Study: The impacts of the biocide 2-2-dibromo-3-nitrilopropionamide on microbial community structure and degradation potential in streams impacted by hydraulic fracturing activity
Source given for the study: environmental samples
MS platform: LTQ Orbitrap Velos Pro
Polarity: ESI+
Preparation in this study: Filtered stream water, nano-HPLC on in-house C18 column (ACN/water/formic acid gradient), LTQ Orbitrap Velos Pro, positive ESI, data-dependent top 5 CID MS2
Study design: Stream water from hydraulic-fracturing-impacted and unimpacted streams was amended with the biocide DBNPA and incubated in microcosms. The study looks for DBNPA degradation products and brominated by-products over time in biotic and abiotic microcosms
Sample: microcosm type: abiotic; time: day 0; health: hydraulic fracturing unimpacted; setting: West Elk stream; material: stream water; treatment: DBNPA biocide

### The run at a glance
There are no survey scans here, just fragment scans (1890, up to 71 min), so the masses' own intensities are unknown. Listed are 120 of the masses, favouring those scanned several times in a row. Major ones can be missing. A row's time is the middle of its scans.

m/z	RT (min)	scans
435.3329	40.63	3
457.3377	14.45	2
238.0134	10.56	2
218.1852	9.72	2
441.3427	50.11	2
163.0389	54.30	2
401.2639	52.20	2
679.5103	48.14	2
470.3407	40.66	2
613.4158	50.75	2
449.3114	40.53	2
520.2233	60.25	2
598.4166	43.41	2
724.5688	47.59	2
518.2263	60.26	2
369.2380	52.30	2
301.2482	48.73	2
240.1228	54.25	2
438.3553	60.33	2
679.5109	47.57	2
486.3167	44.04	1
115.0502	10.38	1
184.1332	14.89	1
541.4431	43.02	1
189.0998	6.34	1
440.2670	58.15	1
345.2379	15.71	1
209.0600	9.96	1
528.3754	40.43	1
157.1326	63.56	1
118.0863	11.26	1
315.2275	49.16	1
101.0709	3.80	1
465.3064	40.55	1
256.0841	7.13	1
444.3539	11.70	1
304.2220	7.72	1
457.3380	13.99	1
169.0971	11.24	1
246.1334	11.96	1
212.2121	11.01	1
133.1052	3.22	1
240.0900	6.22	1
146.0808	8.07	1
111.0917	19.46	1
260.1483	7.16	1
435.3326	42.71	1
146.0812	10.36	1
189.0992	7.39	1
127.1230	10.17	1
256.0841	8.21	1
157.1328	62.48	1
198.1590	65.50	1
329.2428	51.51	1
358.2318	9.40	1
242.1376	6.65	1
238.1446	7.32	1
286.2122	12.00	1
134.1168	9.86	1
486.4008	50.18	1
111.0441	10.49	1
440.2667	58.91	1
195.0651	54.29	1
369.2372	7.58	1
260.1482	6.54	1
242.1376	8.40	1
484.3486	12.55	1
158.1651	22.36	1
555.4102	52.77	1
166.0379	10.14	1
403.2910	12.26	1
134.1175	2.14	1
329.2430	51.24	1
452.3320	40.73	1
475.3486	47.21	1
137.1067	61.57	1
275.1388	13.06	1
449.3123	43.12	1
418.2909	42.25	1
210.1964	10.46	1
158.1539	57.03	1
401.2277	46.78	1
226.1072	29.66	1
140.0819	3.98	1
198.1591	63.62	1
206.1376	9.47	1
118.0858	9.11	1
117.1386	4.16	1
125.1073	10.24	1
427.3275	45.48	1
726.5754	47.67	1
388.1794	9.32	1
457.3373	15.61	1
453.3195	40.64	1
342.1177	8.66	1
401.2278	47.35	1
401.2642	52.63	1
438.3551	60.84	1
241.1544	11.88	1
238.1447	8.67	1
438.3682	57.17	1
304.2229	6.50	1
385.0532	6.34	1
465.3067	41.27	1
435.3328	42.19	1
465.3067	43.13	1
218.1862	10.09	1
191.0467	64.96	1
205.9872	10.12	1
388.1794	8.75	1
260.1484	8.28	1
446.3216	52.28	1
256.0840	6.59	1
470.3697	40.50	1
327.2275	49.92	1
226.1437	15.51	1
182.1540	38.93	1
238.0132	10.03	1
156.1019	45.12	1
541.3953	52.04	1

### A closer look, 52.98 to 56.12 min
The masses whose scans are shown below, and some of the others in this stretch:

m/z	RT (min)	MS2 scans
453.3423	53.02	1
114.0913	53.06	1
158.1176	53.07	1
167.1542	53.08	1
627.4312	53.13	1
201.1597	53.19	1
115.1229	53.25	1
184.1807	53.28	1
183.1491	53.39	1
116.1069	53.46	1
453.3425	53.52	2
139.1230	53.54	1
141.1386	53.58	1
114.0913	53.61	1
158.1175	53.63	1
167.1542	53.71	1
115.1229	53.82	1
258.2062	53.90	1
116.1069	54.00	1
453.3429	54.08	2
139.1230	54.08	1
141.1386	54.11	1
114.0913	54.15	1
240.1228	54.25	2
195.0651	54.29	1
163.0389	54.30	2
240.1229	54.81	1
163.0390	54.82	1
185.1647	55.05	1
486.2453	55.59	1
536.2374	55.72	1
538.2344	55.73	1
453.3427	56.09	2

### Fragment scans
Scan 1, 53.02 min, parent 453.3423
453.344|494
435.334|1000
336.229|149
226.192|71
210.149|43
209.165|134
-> Tentatively O=C1CCCCC(=O)NCCCCCCNC(=O)CCCCC(=O)NCCCCCCN1 (C24H44N4O4, [M+H]+). (p = 0.65). Likely class: Lactams.
Possible structures for C24H44N4O4 [M+H]+ (probability): O=C1CCCCC(=O)NCCCCCCNC(=O)CCCCC(=O)NCCCCCCN1: 65%; O=C1CCCCCNC(=O)CCCCCNC(=O)CCCCCNC(=O)CCCCCN1: 8%; other: 27%
Peak assignments: m/z 209.165 C12H21N2O+; m/z 210.149 C12H20NO2+; m/z 226.192 C12H24N3O+; m/z 336.229 C18H30N3O3+; m/z 435.334 C24H43N4O3+ loss of H2O; m/z 453.344 C24H45N4O4+ (precursor)

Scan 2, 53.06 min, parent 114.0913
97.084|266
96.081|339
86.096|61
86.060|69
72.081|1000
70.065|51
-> Ion formula C6H12NO+; adduct and structure open. (p = 1.00).
Peak assignments: m/z 70.065 C4H8N+ loss of C2H4O; m/z 72.081 C4H10N+ loss of C2H2O; m/z 86.060 C4H8NO+ loss of C2H4; m/z 86.096 C5H12N+ loss of CO; m/z 96.081 C6H10N+ loss of H2O

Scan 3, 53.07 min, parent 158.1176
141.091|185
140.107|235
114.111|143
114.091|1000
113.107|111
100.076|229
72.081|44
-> Likely formula C8H15NO2 ([M+H]+, ion C8H16NO2+). (p = 0.88).
Peak assignments: m/z 72.081 C4H10N+ loss of C4H6O2; m/z 100.076 C5H10NO+ loss of C3H6O; m/z 114.091 C6H12NO+ loss of C2H4O; m/z 140.107 C8H14NO+ loss of H2O; m/z 141.091 C8H13O2+ loss of NH3

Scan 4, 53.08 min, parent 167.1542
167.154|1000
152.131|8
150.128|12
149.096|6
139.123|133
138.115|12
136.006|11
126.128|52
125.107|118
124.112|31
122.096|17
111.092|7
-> Ion formula C10H19N2+; adduct and structure open. (p = 1.00).
Peak assignments: m/z 111.092 C6H11N2+ loss of C4H8; m/z 122.096 C8H12N+ loss of C2H7N; m/z 124.112 C8H14N+ loss of C2H5N; m/z 125.107 C7H13N2+ loss of C3H6; m/z 126.128 C8H16N+ loss of C2H3N; m/z 139.123 C8H15N2+ loss of C2H4; m/z 150.128 C10H16N+ loss of NH3; m/z 167.154 C10H19N2+ (precursor)

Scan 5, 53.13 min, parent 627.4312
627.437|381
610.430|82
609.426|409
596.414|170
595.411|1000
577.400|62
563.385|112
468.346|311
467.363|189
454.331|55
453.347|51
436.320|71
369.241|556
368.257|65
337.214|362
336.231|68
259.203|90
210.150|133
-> Likely formula C32H58N4O8 ([M+H]+, ion C32H59N4O8+). (p = 0.99).
Possible structures for C32H58N4O8 [M+H]+ (probability): COC(=O)CCCCC(=O)NCCCCCCNC(=O)CCCCC(=O)NCCCCCCNC(=O)CCCCC(=O)OC (in silico): 15%; other: 85%
Peak assignments: m/z 369.241 C19H33N2O5+; m/z 436.320 C29H42NO2+; m/z 453.347 C29H45N2O2+; m/z 467.363 C30H47N2O2+; m/z 595.411 C31H55N4O7+ loss of CH4O; m/z 609.426 C32H57N4O7+ loss of H2O; m/z 627.437 C32H59N4O8+ (precursor)

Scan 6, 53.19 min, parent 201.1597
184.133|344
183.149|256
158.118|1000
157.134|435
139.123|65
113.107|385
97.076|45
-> Likely formula C10H20N2O2 ([M+H]+, ion C10H21N2O2+). (p = 0.89).
Peak assignments: m/z 97.076 C5H9N2+; m/z 113.107 C6H13N2+ loss of C4H8O2; m/z 139.123 C8H15N2+ loss of C2H6O2; m/z 157.134 C8H17N2O+ loss of C2H4O; m/z 158.118 C8H16NO2+ loss of C2H5N; m/z 183.149 C10H19N2O+ loss of H2O; m/z 184.133 C10H18NO2+ loss of NH3

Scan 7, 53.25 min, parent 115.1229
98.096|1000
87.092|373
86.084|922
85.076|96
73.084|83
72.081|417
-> Likely formula C6H14N2 ([M+H]+, ion C6H15N2+). (p = 0.97).
Peak assignments: m/z 72.081 C4H10N+ loss of C2H5N; m/z 85.076 C4H9N2+ loss of C2H6; m/z 87.092 C4H11N2+ loss of C2H4; m/z 98.096 C6H12N+ loss of NH3

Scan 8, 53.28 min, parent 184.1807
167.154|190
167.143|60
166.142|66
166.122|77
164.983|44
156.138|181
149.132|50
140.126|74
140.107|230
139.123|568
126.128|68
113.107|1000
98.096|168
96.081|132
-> Ion formula C10H22N3+; adduct and structure open. (p = 1.00).
Peak assignments: m/z 96.081 C6H10N+ loss of C4H12N2; m/z 98.096 C6H12N+ loss of C4H10N2; m/z 113.107 C6H13N2+ loss of C4H9N; m/z 126.128 C8H16N+ loss of C2H6N2; m/z 139.123 C8H15N2+ loss of C2H7N; m/z 167.154 C10H19N2+ loss of NH3

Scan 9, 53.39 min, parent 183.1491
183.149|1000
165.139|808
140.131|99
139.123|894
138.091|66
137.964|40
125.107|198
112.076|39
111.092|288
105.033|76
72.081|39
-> Ion formula C10H19N2O+; adduct and structure open. (p = 1.00).
Peak assignments: m/z 72.081 C4H10N+; m/z 111.092 C6H11N2+ loss of C4H8O; m/z 112.076 C6H10NO+ loss of C4H9N; m/z 125.107 C7H13N2+ loss of C3H6O; m/z 138.091 C8H12NO+ loss of C2H7N; m/z 139.123 C8H15N2+ loss of C2H4O; m/z 165.139 C10H17N2+ loss of H2O; m/z 183.149 C10H19N2O+ (precursor)

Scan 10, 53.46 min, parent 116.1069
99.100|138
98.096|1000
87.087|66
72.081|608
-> Ion formula C6H14NO+; adduct and structure open. (p = 1.00).
Peak assignments: m/z 72.081 C4H10N+ loss of C2H4O; m/z 98.096 C6H12N+ loss of H2O

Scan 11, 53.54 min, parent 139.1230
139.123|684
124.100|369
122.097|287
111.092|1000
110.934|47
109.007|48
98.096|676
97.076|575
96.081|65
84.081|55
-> Ion formula C8H15N2+; adduct and structure open. (p = 1.00).
Peak assignments: m/z 84.081 C5H10N+ loss of C3H5N; m/z 96.081 C6H10N+ loss of C2H5N; m/z 97.076 C5H9N2+ loss of C3H6; m/z 98.096 C6H12N+ loss of C2H3N; m/z 111.092 C6H11N2+ loss of C2H4; m/z 122.097 C8H12N+ loss of NH3; m/z 139.123 C8H15N2+ (precursor)

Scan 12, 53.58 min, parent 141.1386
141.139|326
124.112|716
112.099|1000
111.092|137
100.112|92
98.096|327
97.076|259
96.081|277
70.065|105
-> Likely formula C8H16N2 ([M+H]+, ion C8H17N2+). (p = 0.98).
Peak assignments: m/z 70.065 C4H8N+ loss of C4H9N; m/z 96.081 C6H10N+ loss of C2H7N; m/z 97.076 C5H9N2+ loss of C3H8; m/z 98.096 C6H12N+ loss of C2H5N; m/z 100.112 C6H14N+ loss of C2H3N; m/z 111.092 C6H11N2+ loss of C2H6; m/z 124.112 C8H14N+ loss of NH3; m/z 141.139 C8H17N2+ (precursor)

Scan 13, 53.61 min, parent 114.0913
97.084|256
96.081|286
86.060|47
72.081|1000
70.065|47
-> Ion formula C6H12NO+; adduct and structure open. (p = 1.00).
Peak assignments: m/z 70.065 C4H8N+ loss of C2H4O; m/z 72.081 C4H10N+ loss of C2H2O; m/z 86.060 C4H8NO+ loss of C2H4; m/z 96.081 C6H10N+ loss of H2O

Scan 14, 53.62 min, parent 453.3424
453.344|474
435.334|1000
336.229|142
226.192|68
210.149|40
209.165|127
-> Tentatively O=C1CCCCC(=O)NCCCCCCNC(=O)CCCCC(=O)NCCCCCCN1 (C24H44N4O4, [M+H]+). (p = 0.65).
Possible structures for C24H44N4O4 [M+H]+ (probability): O=C1CCCCC(=O)NCCCCCCNC(=O)CCCCC(=O)NCCCCCCN1: 65%; O=C1CCCCCNC(=O)CCCCCNC(=O)CCCCCNC(=O)CCCCCN1: 8%; other: 27%
Peak assignments: m/z 209.165 C12H21N2O+; m/z 210.149 C12H20NO2+; m/z 226.192 C12H24N3O+; m/z 336.229 C18H30N3O3+; m/z 435.334 C24H43N4O3+ loss of H2O; m/z 453.344 C24H45N4O4+ (precursor)

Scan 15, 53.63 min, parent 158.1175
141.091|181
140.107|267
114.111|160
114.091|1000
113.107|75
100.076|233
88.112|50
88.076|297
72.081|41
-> Likely formula C8H15NO2 ([M+H]+, ion C8H16NO2+). (p = 0.87).
Peak assignments: m/z 72.081 C4H10N+ loss of C4H6O2; m/z 88.076 C4H10NO+ loss of C4H6O; m/z 88.112 C5H14N+ loss of C3H2O2; m/z 100.076 C5H10NO+ loss of C3H6O; m/z 114.091 C6H12NO+ loss of C2H4O; m/z 140.107 C8H14NO+ loss of H2O; m/z 141.091 C8H13O2+ loss of NH3

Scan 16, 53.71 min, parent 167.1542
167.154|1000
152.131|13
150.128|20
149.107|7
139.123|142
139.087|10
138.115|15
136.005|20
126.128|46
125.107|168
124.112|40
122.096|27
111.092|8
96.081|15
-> Ion formula C10H19N2+; adduct and structure open. (p = 1.00).
Peak assignments: m/z 96.081 C6H10N+ loss of C4H9N; m/z 111.092 C6H11N2+ loss of C4H8; m/z 122.096 C8H12N+ loss of C2H7N; m/z 124.112 C8H14N+ loss of C2H5N; m/z 125.107 C7H13N2+ loss of C3H6; m/z 126.128 C8H16N+ loss of C2H3N; m/z 139.123 C8H15N2+ loss of C2H4; m/z 150.128 C10H16N+ loss of NH3; m/z 167.154 C10H19N2+ (precursor)

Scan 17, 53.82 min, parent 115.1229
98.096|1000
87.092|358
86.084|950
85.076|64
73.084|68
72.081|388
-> Likely formula C6H14N2 ([M+H]+, ion C6H15N2+). (p = 0.97).
Peak assignments: m/z 72.081 C4H10N+ loss of C2H5N; m/z 85.076 C4H9N2+ loss of C2H6; m/z 87.092 C4H11N2+ loss of C2H4; m/z 98.096 C6H12N+ loss of NH3

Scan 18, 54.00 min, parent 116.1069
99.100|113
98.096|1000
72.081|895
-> Ion formula C6H14NO+; adduct and structure open. (p = 1.00).
Peak assignments: m/z 72.081 C4H10N+ loss of C2H4O; m/z 98.096 C6H12N+ loss of H2O

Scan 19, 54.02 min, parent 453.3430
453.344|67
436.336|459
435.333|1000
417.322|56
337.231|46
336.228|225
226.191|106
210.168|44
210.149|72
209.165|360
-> Ion formula C24H45N4O4+; adduct and structure open. (p = 1.00).
Peak assignments: m/z 209.165 C12H21N2O+; m/z 210.149 C12H20NO2+; m/z 226.191 C12H24N3O+; m/z 336.228 C18H30N3O3+; m/z 417.322 C24H41N4O2+ loss of 2 H2O; m/z 435.333 C24H43N4O3+ loss of H2O; m/z 453.344 C24H45N4O4+ (precursor)

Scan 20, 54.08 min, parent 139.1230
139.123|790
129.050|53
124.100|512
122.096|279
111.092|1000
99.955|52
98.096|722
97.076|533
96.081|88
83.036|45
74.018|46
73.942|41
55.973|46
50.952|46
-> Ion formula C8H15N2+; adduct and structure open. (p = 1.00).
Peak assignments: m/z 96.081 C6H10N+ loss of C2H5N; m/z 97.076 C5H9N2+ loss of C3H6; m/z 98.096 C6H12N+ loss of C2H3N; m/z 111.092 C6H11N2+ loss of C2H4; m/z 122.096 C8H12N+ loss of NH3; m/z 139.123 C8H15N2+ (precursor)

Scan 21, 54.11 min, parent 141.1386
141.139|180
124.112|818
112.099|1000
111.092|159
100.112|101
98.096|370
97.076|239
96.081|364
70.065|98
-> Likely formula C8H16N2 ([M+H]+, ion C8H17N2+). (p = 0.98).
Peak assignments: m/z 70.065 C4H8N+ loss of C4H9N; m/z 96.081 C6H10N+ loss of C2H7N; m/z 97.076 C5H9N2+ loss of C3H8; m/z 98.096 C6H12N+ loss of C2H5N; m/z 100.112 C6H14N+ loss of C2H3N; m/z 111.092 C6H11N2+ loss of C2H6; m/z 124.112 C8H14N+ loss of NH3; m/z 141.139 C8H17N2+ (precursor)

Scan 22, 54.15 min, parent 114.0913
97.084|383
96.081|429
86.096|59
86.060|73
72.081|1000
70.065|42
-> Ion formula C6H12NO+; adduct and structure open. (p = 1.00).
Peak assignments: m/z 70.065 C4H8N+ loss of C2H4O; m/z 72.081 C4H10N+ loss of C2H2O; m/z 86.060 C4H8NO+ loss of C2H4; m/z 86.096 C5H12N+ loss of CO; m/z 96.081 C6H10N+ loss of H2O

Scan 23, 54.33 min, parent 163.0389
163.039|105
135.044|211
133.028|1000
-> Ion formula C9H7O3+; adduct and structure open. (p = 0.97).
Peak assignments: m/z 133.028 C8H5O2+ loss of CH2O; m/z 135.044 C8H7O2+ loss of CO; m/z 163.039 C9H7O3+ (precursor)

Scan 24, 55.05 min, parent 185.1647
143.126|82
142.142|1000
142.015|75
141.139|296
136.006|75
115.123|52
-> Ion formula C10H21N2O+; adduct and structure open. Much of the strong signal is not assigned to this ion.

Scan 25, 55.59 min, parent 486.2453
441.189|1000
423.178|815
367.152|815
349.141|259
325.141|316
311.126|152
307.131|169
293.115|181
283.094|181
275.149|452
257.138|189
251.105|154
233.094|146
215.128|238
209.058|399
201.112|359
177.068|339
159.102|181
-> Tentative formulas, best first: C25H37NNaO7+, score 0.11. Neutral losses: C2H7N to 441.189.

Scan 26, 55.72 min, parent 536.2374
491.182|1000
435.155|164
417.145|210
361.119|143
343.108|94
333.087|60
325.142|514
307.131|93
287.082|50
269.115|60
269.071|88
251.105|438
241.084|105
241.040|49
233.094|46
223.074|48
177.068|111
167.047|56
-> Tentative formulas, best first: C25H40NNaO8P+, score 0.34. Neutral losses: C2H7N to 491.182.

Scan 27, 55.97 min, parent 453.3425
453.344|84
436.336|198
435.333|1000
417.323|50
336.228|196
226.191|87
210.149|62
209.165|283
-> Tentatively O=C1CCCCC(=O)NCCCCCCNC(=O)CCCCC(=O)NCCCCCCN1 (C24H44N4O4, [M+H]+). (p = 0.65).
Possible structures for C24H44N4O4 [M+H]+ (probability): O=C1CCCCC(=O)NCCCCCCNC(=O)CCCCC(=O)NCCCCCCN1: 65%; O=C1CCCCCNC(=O)CCCCCNC(=O)CCCCCNC(=O)CCCCCN1: 8%; other: 27%
Peak assignments: m/z 209.165 C12H21N2O+; m/z 210.149 C12H20NO2+; m/z 226.191 C12H24N3O+; m/z 336.228 C18H30N3O3+; m/z 417.323 C24H41N4O2+ loss of 2 H2O; m/z 435.333 C24H43N4O3+ loss of H2O; m/z 453.344 C24H45N4O4+ (precursor)

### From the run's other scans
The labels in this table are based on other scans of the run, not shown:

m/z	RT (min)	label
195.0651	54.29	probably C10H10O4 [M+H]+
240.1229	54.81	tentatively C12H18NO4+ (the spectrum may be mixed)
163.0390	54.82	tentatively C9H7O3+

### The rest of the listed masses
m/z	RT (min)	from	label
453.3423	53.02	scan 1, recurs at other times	tentatively O=C1CCCCC(=O)NCCCCCCNC(=O)CCCCC(=O)NCCCCCCN1, C24H44N4O4 [M+H]+, usually a lab contaminant (perhaps background, or a peak's tail)
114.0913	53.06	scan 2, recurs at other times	C6H12NO+ (perhaps background, or a peak's tail)
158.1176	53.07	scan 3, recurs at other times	probably C8H15NO2 [M+H]+ (perhaps background, or a peak's tail)
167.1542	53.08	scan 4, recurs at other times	C10H19N2+ (perhaps background, or a peak's tail)
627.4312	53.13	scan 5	probably C32H58N4O8 [M+H]+
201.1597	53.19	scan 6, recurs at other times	probably C10H20N2O2 [M+H]+ (perhaps background, or a peak's tail)
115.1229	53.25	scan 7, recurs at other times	probably C6H14N2 [M+H]+ (perhaps background, or a peak's tail)
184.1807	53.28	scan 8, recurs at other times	C10H22N3+ (perhaps background, or a peak's tail)
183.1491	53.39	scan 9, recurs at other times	C10H19N2O+ (perhaps background, or a peak's tail)
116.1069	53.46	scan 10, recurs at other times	C6H14NO+ (perhaps background, or a peak's tail)
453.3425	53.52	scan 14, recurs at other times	tentatively O=C1CCCCC(=O)NCCCCCCNC(=O)CCCCC(=O)NCCCCCCN1, C24H44N4O4 [M+H]+, usually a lab contaminant (perhaps background, or a peak's tail)
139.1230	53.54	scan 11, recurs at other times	C8H15N2+ (perhaps background, or a peak's tail)
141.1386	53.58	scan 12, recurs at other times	probably C8H16N2 [M+H]+ (perhaps background, or a peak's tail)
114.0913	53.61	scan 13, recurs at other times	C6H12NO+ (perhaps background, or a peak's tail)
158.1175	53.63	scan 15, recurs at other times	probably C8H15NO2 [M+H]+ (perhaps background, or a peak's tail)
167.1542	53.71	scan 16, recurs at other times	C10H19N2+ (perhaps background, or a peak's tail)
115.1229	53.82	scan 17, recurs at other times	probably C6H14N2 [M+H]+ (perhaps background, or a peak's tail)
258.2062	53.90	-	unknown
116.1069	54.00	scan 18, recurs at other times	C6H14NO+ (perhaps background, or a peak's tail)
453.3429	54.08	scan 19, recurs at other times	C24H45N4O4+ (perhaps background, or a peak's tail)
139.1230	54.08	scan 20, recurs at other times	C8H15N2+ (perhaps background, or a peak's tail)
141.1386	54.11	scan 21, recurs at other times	probably C8H16N2 [M+H]+ (perhaps background, or a peak's tail)
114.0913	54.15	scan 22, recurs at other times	C6H12NO+ (perhaps background, or a peak's tail)
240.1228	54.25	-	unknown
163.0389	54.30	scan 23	C9H7O3+
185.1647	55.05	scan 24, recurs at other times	probably C10H21N2O+ (the spectrum may be mixed) (perhaps background, or a peak's tail)
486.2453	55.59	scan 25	unknown
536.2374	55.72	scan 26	unknown
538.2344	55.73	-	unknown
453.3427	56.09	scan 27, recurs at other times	tentatively O=C1CCCCC(=O)NCCCCCCNC(=O)CCCCC(=O)NCCCCCCN1, C24H44N4O4 [M+H]+, usually a lab contaminant (perhaps background, or a peak's tail)